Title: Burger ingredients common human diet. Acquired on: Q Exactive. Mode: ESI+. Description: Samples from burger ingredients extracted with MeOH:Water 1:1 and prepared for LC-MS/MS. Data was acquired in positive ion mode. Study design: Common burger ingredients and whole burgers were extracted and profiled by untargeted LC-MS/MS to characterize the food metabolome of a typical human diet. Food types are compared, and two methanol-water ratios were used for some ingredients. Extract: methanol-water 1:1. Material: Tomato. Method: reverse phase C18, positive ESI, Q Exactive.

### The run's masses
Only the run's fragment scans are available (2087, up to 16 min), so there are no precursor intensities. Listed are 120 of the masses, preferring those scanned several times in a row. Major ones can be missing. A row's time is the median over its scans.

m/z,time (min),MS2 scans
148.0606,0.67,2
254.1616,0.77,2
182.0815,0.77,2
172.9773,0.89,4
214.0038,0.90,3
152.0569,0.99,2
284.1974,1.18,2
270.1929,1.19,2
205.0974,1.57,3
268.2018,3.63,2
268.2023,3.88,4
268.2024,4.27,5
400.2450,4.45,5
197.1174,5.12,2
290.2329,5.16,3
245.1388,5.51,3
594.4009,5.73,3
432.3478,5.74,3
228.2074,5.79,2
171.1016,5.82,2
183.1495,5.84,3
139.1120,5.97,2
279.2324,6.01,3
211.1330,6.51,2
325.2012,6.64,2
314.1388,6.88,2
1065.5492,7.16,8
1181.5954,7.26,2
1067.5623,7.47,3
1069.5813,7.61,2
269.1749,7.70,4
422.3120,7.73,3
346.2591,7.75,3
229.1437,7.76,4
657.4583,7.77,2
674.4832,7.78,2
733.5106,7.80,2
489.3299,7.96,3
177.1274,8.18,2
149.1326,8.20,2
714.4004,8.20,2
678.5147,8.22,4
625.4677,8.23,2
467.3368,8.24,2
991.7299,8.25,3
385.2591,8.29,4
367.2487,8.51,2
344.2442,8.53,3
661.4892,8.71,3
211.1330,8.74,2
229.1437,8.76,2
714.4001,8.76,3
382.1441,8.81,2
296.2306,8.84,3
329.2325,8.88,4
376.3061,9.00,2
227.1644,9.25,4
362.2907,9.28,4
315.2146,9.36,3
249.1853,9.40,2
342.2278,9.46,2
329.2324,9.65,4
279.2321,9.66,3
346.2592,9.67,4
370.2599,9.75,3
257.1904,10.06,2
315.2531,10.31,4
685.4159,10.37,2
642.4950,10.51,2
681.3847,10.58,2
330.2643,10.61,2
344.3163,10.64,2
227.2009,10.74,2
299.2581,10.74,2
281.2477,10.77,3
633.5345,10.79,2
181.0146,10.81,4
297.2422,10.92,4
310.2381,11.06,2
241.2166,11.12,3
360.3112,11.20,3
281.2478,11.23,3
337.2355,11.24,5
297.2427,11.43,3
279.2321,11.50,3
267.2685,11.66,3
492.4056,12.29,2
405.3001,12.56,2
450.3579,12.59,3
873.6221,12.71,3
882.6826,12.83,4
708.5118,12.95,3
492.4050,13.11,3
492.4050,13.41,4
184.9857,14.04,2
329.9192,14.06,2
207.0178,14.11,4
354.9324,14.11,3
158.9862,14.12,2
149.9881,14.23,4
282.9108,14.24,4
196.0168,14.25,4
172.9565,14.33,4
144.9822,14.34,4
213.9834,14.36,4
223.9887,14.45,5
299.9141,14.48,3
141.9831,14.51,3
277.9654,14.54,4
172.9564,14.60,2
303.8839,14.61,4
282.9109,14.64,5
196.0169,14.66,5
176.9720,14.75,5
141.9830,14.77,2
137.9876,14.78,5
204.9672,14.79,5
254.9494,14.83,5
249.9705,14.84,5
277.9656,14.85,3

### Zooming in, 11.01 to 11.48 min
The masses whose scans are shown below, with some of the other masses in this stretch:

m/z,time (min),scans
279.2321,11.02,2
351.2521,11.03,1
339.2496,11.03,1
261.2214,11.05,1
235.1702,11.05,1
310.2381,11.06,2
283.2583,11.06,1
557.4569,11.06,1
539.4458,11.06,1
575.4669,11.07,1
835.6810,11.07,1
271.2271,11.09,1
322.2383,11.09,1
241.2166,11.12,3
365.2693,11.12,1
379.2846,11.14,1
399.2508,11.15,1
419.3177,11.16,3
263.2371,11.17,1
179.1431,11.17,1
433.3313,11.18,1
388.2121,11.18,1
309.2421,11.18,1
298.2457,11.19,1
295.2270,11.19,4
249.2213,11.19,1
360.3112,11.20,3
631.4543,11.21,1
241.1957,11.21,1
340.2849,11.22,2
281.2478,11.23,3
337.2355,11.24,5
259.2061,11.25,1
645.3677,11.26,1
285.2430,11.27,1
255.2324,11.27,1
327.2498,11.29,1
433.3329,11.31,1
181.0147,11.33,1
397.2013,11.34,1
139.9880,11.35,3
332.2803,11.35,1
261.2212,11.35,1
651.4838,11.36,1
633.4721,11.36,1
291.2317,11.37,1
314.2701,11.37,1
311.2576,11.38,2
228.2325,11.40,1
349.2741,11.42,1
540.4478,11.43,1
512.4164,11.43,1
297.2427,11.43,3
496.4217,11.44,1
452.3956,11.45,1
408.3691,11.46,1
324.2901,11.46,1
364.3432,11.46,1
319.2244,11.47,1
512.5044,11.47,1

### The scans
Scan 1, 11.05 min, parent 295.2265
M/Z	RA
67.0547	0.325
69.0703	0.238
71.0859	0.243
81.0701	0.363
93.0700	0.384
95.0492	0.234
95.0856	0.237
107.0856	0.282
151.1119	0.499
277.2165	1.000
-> C18H31O3+; most likely C18H30O3 as [M+H]+. No structure assigned. (p = 0.99).
Peak assignments:
277.2165 C18H29O2+ loss of H2O
151.1119 C10H15O+
107.0856 C8H11+
95.0856 C7H11+
95.0492 C6H7O+
93.0700 C7H9+
81.0701 C6H9+
71.0859 C5H11+
69.0703 C5H9+
67.0547 C5H7+

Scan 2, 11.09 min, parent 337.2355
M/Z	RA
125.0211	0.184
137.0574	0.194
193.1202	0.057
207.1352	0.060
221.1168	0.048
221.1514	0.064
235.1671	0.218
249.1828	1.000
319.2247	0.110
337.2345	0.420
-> Best ion formula, uncertain: C18H34NaO4+. A better scan would help confirm this. (p = 0.73).
Peak assignments:
337.2345 C18H34NaO4+ (precursor)
319.2247 C18H32NaO3+ loss of H2O
249.1828 C14H26NaO2+ loss of C4H8O2
235.1671 C13H24NaO2+
221.1514 C12H22NaO2+
207.1352 C11H20NaO2+
193.1202 C10H18NaO2+
137.0574 C6H10NaO2+
125.0211 C4H6NaO3+

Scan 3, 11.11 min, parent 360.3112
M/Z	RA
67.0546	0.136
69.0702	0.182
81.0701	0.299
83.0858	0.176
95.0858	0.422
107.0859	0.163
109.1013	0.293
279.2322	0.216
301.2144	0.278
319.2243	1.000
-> Ion formula C20H42NO4+; adduct and structure open. Another ion of the same compound would help confirm this. (p = 0.94).
Peak assignments:
279.2322 C18H31O2+
109.1013 C8H13+
107.0859 C8H11+
95.0858 C7H11+
83.0858 C6H11+
81.0701 C6H9+
69.0702 C5H9+
67.0546 C5H7+

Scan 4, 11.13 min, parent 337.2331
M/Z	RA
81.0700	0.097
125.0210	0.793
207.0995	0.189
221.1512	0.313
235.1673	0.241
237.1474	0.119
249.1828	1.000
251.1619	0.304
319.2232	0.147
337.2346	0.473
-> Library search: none. No confident formula. Precursor loses H2O to 319.2232. By mass alone: 81.0700 C6H9+.

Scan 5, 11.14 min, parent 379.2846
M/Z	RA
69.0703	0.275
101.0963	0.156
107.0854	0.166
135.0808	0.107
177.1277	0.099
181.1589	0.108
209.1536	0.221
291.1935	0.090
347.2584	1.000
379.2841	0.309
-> Ion formula C23H39O4+; adduct and structure open. (p = 0.99).
Peak assignments:
379.2841 C23H39O4+ (precursor)
347.2584 C22H35O3+ loss of CH4O
209.1536 C13H21O2+
181.1589 C12H21O+
177.1277 C12H17O+
135.0808 C9H11O+
107.0854 C8H11+
101.0963 C6H13O+
69.0703 C5H9+

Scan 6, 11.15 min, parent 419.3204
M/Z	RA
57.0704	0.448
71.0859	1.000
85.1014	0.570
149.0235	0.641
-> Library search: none. Tentative formulas, best first: C23H47O4S+ 0.10. By mass alone: 85.1014 C6H13+, 71.0859 C5H11+, 57.0704 C4H9+.

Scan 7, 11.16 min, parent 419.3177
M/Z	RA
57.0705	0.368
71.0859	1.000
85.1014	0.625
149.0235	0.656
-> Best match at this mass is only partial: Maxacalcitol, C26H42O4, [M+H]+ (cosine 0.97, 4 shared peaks). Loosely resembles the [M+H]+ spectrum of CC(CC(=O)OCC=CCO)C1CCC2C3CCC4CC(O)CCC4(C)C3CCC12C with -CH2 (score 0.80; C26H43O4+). No confident formula. By mass alone: 85.1014 C6H13+, 71.0859 C5H11+, 57.0705 C4H9+.

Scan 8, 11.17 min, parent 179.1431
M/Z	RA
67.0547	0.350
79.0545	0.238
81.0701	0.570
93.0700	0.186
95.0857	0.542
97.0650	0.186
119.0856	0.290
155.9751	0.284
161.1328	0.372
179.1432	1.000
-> Ion formula C12H19O+; adduct and structure open. (p = 0.99).
Peak assignments:
179.1432 C12H19O+ (precursor)
161.1328 C12H17+ loss of H2O
119.0856 C9H11+ loss of C3H8O
97.0650 C6H9O+ loss of C6H10
95.0857 C7H11+ loss of C5H8O
93.0700 C7H9+ loss of C5H10O
81.0701 C6H9+ loss of C6H10O
79.0545 C6H7+
67.0547 C5H7+

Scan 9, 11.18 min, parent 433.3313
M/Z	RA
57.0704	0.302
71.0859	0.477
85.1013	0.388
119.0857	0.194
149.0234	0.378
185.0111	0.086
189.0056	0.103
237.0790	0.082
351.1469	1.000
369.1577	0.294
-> Ion formula C27H45O4+; adduct and structure open. (p = 0.98).
Peak assignments:
149.0234 C8H5O3+
119.0857 C9H11+
85.1013 C6H13+
71.0859 C5H11+
57.0704 C4H9+

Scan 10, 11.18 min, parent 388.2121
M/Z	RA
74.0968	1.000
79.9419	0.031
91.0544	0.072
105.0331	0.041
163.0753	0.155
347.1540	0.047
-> Best ion formula, uncertain: C22H30NO5+. A better scan would help confirm this. (p = 0.88).
Peak assignments:
163.0753 C10H11O2+
105.0331 C7H5O+
91.0544 C7H7+
74.0968 C4H12N+

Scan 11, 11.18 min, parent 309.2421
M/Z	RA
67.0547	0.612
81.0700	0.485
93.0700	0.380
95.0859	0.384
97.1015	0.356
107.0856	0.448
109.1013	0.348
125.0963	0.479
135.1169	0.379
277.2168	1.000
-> Tentatively the lipid FA 18:3;O methyl ester (C19H32O3, [M+H]+). (p = 0.63).
Peak assignments:
277.2168 C18H29O2+ loss of CH4O
135.1169 C10H15+
125.0963 C8H13O+
109.1013 C8H13+
107.0856 C8H11+
97.1015 C7H13+
95.0859 C7H11+
93.0700 C7H9+
81.0700 C6H9+
67.0547 C5H7+

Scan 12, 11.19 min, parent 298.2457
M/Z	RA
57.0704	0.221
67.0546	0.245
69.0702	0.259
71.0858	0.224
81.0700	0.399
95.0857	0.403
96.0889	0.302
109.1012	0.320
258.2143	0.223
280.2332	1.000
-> Ion formula C18H33O3+; adduct and structure open. What was isolated is the M+1 isotope of that ion.

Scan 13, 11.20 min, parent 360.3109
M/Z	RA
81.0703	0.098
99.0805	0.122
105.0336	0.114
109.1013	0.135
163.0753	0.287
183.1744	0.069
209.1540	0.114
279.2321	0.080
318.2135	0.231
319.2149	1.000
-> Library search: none. No confident formula. By mass alone: 109.1013 C8H13+, 99.0805 C6H11O+, 81.0703 C6H9+.

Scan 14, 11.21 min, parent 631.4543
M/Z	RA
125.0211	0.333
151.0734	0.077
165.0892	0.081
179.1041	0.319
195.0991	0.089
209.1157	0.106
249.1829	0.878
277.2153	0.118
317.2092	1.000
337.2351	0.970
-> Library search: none. Tentative formulas, best first: C36H64NaO7+ 0.27.

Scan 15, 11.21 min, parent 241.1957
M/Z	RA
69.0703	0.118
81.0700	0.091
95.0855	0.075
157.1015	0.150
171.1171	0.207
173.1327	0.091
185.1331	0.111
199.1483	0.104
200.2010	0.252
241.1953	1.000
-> Best ion formula, uncertain: C18H25+. (p = 0.54).
Peak assignments:
241.1953 C18H25+ (precursor)
199.1483 C15H19+ loss of C3H6
185.1331 C14H17+ loss of C4H8
173.1327 C13H17+ loss of C5H8
171.1171 C13H15+ loss of C5H10
157.1015 C12H13+ loss of C6H12
95.0855 C7H11+
81.0700 C6H9+
69.0703 C5H9+

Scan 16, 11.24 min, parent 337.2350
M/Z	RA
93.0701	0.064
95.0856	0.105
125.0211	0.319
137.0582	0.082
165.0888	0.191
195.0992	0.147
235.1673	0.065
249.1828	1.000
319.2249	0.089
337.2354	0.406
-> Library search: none. No confident formula. By mass alone: 95.0856 C7H11+, 93.0701 C7H9+.

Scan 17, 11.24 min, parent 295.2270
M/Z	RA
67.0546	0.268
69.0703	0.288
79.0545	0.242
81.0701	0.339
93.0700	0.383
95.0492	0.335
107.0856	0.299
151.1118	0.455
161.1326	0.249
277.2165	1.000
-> C18H31O3+; most likely C18H30O3 as [M+H]+. No structure assigned. (p = 0.99). Class: Fatty Acyls.
Peak assignments:
277.2165 C18H29O2+ loss of H2O
161.1326 C12H17+
151.1118 C10H15O+
107.0856 C8H11+
95.0492 C6H7O+
93.0700 C7H9+
81.0701 C6H9+
79.0545 C6H7+
69.0703 C5H9+
67.0546 C5H7+

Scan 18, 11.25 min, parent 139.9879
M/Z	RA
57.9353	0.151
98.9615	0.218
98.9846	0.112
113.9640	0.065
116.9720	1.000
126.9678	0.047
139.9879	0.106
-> Reads as inorganic or metal-containing ion. (p = 0.80)

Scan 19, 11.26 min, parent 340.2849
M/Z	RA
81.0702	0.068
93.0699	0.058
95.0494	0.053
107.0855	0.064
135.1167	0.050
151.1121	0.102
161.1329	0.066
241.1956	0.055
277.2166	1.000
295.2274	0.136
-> C20H38NO3+; most likely C20H34O3 as [M+NH4]+. No structure assigned. (p = 0.94).
Peak assignments:
295.2274 C18H31O3+ loss of C2H7N
277.2166 C18H29O2+
241.1956 C18H25+
161.1329 C12H17+
151.1121 C10H15O+
135.1167 C10H15+
107.0855 C8H11+
95.0494 C6H7O+
93.0699 C7H9+
81.0702 C6H9+

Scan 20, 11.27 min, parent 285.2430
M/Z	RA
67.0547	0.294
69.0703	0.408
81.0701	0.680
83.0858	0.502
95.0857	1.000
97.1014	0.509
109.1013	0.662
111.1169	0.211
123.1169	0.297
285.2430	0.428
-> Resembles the [M+H-H2O]+ spectrum of MG 18:1 (m/z 339.2894); the precursor differs by -C4H6. That gives C17H33O3+. Treat the relationship as a lead only.
Peak assignments:
285.2430 C17H33O3+ (precursor)
123.1169 C9H15+
111.1169 C8H15+
109.1013 C8H13+
97.1014 C7H13+
95.0857 C7H11+
83.0858 C6H11+
81.0701 C6H9+
69.0703 C5H9+
67.0547 C5H7+

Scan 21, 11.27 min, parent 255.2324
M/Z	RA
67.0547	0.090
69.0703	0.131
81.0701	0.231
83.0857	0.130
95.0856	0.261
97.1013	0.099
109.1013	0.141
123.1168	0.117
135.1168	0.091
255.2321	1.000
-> Ion formula C16H31O2+; adduct and structure open. (p = 1.00).
Peak assignments:
255.2321 C16H31O2+ (precursor)
135.1168 C10H15+
123.1168 C9H15+
109.1013 C8H13+
97.1013 C7H13+
95.0856 C7H11+
83.0857 C6H11+
81.0701 C6H9+
69.0703 C5H9+
67.0547 C5H7+

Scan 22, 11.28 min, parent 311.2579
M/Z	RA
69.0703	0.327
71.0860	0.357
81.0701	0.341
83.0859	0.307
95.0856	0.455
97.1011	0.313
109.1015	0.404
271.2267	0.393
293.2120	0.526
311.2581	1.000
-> Ion formula C19H35O3+; adduct and structure open. (p = 1.00).
Peak assignments:
311.2581 C19H35O3+ (precursor)
271.2267 C16H31O3+ loss of C3H4
109.1015 C8H13+
97.1011 C7H13+
95.0856 C7H11+
83.0859 C6H11+
81.0701 C6H9+
71.0860 C5H11+
69.0703 C5H9+

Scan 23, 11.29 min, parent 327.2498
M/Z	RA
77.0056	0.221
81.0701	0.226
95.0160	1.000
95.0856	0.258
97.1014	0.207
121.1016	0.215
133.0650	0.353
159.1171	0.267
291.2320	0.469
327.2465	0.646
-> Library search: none. No confident formula. By mass alone: 97.1014 C7H13+, 95.0856 C7H11+, 81.0701 C6H9+.

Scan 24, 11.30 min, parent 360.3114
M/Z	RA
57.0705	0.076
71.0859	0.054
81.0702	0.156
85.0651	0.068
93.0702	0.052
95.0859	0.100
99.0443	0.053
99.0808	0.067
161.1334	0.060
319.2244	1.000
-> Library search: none. No confident formula. By mass alone: 99.0808 C6H11O+, 99.0443 C5H7O2+, 95.0859 C7H11+, 93.0702 C7H9+, 85.0651 C5H9O+, 81.0702 C6H9+, 71.0859 C5H11+.

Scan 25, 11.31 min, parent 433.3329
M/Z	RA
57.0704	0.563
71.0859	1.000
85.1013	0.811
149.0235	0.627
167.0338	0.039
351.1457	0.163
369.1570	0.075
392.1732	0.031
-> C27H45O4+; most likely C27H44O4 as [M+H]+. No structure assigned. (p = 0.91).
Peak assignments:
149.0235 C8H5O3+
85.1013 C6H13+
71.0859 C5H11+
57.0704 C4H9+
Candidates for C27H44O4 [M+H]+, with the chance of each:
CC(C)CCCCCCCOC(=O)c1ccccc1C(=O)OCCCCCCC(C)C, p=14%
2-O-decyl 1-O-nonyl benzene-1,2-dicarboxylate, CCCCCCCCCCOC(=O)c1ccccc1C(=O)OCCCCCCCCC, p=9%
something else, p=77%

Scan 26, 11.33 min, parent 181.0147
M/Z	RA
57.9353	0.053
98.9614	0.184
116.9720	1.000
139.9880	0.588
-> Reads as inorganic or metal-containing ion. (p = 0.80)

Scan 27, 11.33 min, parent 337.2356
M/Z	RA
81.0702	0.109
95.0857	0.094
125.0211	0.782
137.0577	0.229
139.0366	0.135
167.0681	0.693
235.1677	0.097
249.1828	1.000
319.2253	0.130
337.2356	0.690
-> Best ion formula, uncertain: C18H34NaO4+. Another ion of the same compound would help confirm this. (p = 0.62).
Peak assignments:
337.2356 C18H34NaO4+ (precursor)
319.2253 C18H32NaO3+ loss of H2O
249.1828 C14H26NaO2+ loss of C4H8O2
235.1677 C13H24NaO2+
167.0681 C7H12NaO3+
139.0366 C5H8NaO3+
137.0577 C6H10NaO2+
125.0211 C4H6NaO3+
95.0857 C7H11+
81.0702 C6H9+

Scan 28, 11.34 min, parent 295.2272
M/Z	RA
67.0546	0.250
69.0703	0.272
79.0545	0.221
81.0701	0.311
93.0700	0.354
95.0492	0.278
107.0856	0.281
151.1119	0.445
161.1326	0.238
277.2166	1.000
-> C18H31O3+; most likely C18H30O3 as [M+H]+. No structure assigned. (p = 0.99).
Peak assignments:
277.2166 C18H29O2+ loss of H2O
161.1326 C12H17+
151.1119 C10H15O+
107.0856 C8H11+
95.0492 C6H7O+
93.0700 C7H9+
81.0701 C6H9+
79.0545 C6H7+
69.0703 C5H9+
67.0546 C5H7+

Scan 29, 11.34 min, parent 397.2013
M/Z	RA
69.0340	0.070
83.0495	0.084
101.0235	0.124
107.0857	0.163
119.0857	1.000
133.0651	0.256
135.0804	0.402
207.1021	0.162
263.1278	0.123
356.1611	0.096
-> C24H29O5+; most likely C24H28O5 as [M+H]+. No structure assigned. (p = 0.71).
Peak assignments:
263.1278 C15H19O4+
207.1021 C12H15O3+
135.0804 C9H11O+
133.0651 C9H9O+
119.0857 C9H11+
107.0857 C8H11+
101.0235 C4H5O3+
83.0495 C5H7O+
69.0340 C4H5O+

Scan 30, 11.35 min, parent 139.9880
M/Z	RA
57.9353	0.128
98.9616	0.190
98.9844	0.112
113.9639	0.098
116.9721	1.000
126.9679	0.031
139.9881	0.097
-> Probably not a sample metabolite as such: nickel adduct ion, NiC4H6N2+. (p = 0.60)

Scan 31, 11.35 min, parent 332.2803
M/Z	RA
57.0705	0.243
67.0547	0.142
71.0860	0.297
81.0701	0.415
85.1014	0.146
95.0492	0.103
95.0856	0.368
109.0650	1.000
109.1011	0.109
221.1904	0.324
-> C18H38NO4+; most likely C18H34O4 as [M+NH4]+. No structure assigned. (p = 0.92).
Peak assignments:
221.1904 C15H25O+
109.1011 C8H13+
109.0650 C7H9O+
95.0856 C7H11+
95.0492 C6H7O+
85.1014 C6H13+
81.0701 C6H9+
71.0860 C5H11+
67.0547 C5H7+
57.0705 C4H9+

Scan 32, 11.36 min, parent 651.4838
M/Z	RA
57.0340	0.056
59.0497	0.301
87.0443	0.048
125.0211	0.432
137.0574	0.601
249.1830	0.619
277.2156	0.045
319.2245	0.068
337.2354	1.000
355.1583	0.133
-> Elutes with scan 31, and together they fit one molecule, C18H34O4, as [M+NH4]+ there and [2M+Na]+ here. So this ion is probably C36H68NaO8+.
Peak assignments:
337.2354 C18H34NaO4+
319.2245 C18H32NaO3+
277.2156 C18H29O2+
249.1830 C14H26NaO2+
137.0574 C6H10NaO2+
125.0211 C4H6NaO3+
87.0443 C4H7O2+
59.0497 C3H7O+
57.0340 C3H5O+

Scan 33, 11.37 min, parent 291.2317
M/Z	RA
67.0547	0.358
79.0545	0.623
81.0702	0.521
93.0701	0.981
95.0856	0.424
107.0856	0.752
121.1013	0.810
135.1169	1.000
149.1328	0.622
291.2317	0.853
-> Ion formula C19H31O2+; adduct and structure open. (p = 1.00).
Peak assignments:
291.2317 C19H31O2+ (precursor)
149.1328 C11H17+
135.1169 C10H15+
107.0856 C8H11+
95.0856 C7H11+
93.0701 C7H9+
81.0702 C6H9+
79.0545 C6H7+
67.0547 C5H7+

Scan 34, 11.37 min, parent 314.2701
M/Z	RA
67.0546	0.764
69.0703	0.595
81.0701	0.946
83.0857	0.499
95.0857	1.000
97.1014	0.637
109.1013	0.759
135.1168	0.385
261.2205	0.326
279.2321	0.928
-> Tentatively the lipid FA 18:2;O (C18H32O3, [M+NH4]+). (p = 0.62).
Peak assignments:
279.2321 C18H31O2+ loss of H2O + NH3
135.1168 C10H15+
109.1013 C8H13+
97.1014 C7H13+
95.0857 C7H11+
83.0857 C6H11+
81.0701 C6H9+
69.0703 C5H9+
67.0546 C5H7+

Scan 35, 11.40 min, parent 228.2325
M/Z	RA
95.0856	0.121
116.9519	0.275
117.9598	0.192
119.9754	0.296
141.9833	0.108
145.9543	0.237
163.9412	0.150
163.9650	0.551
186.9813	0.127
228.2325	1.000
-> Ion formula C14H30NO+; adduct and structure open. Some main peaks are unassigned, so the spectrum may be mixed.

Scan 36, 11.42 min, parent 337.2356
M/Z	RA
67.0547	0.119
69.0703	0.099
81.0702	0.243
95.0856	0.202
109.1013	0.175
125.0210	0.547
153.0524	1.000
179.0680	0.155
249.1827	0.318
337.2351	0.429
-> Best ion formula, uncertain: C18H34NaO4+. Another ion of the same compound would help confirm this. (p = 0.55).
Peak assignments:
337.2351 C18H34NaO4+ (precursor)
249.1827 C14H26NaO2+ loss of C4H8O2
179.0680 C8H12NaO3+
153.0524 C6H10NaO3+
125.0210 C4H6NaO3+
109.1013 C8H13+
95.0856 C7H11+
81.0702 C6H9+
69.0703 C5H9+
67.0547 C5H7+

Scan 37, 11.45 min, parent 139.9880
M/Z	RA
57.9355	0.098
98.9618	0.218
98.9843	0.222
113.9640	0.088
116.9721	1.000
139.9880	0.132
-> Reads as inorganic or metal-containing ion. (p = 0.80)

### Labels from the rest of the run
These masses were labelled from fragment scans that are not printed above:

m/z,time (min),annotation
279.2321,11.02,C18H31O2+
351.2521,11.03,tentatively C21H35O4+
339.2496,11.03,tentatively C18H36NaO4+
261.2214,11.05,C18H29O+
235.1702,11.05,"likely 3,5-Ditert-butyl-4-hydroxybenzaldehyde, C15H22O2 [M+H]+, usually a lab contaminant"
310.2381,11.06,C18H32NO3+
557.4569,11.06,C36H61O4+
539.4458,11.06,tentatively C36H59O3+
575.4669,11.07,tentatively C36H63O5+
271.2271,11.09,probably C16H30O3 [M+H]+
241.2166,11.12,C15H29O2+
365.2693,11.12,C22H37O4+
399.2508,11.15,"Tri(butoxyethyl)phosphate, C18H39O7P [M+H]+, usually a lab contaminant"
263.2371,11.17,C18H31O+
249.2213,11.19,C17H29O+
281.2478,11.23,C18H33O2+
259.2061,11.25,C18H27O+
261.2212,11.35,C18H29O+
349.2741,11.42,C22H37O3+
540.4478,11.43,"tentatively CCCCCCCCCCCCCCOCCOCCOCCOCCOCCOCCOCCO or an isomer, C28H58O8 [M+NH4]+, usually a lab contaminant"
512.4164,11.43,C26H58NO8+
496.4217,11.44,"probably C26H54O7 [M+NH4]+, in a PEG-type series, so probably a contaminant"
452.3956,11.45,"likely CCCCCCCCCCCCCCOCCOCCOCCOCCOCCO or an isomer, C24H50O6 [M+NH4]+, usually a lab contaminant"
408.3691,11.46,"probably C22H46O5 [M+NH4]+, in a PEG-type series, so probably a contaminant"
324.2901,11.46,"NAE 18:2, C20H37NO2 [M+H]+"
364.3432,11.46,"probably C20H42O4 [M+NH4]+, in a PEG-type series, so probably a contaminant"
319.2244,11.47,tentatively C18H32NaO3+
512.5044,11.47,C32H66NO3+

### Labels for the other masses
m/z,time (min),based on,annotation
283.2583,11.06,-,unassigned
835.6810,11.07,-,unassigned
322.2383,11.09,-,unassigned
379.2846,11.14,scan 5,C23H39O4+
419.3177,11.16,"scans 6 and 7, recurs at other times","unassigned (perhaps background, or a peak's tail)"
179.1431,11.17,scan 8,C12H19O+
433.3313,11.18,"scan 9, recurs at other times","C27H45O4+ (perhaps background, or a peak's tail)"
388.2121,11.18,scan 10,tentatively C22H30NO5+
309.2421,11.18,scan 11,"tentatively FA 18:3;O methyl ester, C19H32O3 [M+H]+"
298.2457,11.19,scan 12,perhaps an isotope peak of C18H33O3+
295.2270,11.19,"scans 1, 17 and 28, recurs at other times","probably C18H30O3 [M+H]+ (perhaps background, or a peak's tail)"
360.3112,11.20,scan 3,probably C20H42NO4+
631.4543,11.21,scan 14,unassigned
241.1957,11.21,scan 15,tentatively C18H25+
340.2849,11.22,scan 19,probably C20H34O3 [M+NH4]+
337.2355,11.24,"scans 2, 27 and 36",tentatively C18H34NaO4+
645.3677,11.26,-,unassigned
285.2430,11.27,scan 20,C17H33O3+
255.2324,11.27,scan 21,C16H31O2+
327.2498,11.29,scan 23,unassigned
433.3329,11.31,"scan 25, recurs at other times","probably C27H44O4 [M+H]+ (perhaps background, or a peak's tail)"
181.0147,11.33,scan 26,probably an inorganic or metal-containing ion
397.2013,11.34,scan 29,probably C24H28O5 [M+H]+
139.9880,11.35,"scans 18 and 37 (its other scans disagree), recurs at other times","probably an inorganic or metal-containing ion (perhaps background, or a peak's tail)"
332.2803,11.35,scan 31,probably C18H34O4 [M+NH4]+
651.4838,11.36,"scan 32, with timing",probably [2M+Na]+ of the molecule that gives 332.2803 (C18H34O4)
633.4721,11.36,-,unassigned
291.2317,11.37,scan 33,C19H31O2+
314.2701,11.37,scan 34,"tentatively FA 18:2;O, C18H32O3 [M+NH4]+"
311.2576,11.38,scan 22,C19H35O3+
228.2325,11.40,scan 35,probably C14H30NO+ (the spectrum may be mixed)
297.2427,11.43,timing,probably [M+H]+ of the molecule that gives 314.2701 (tentatively FA 18:2;O)

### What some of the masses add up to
- At 11.35 min, 2 masses probably come from one molecule, C18H34O4: 332.2803 [M+NH4]+ and 651.4838 [2M+Na]+.
- At 11.37 min, 2 masses probably come from one molecule, tentatively FA 18:2;O (C18H32O3): 314.2701 [M+NH4]+ and 297.2427 [M+H]+.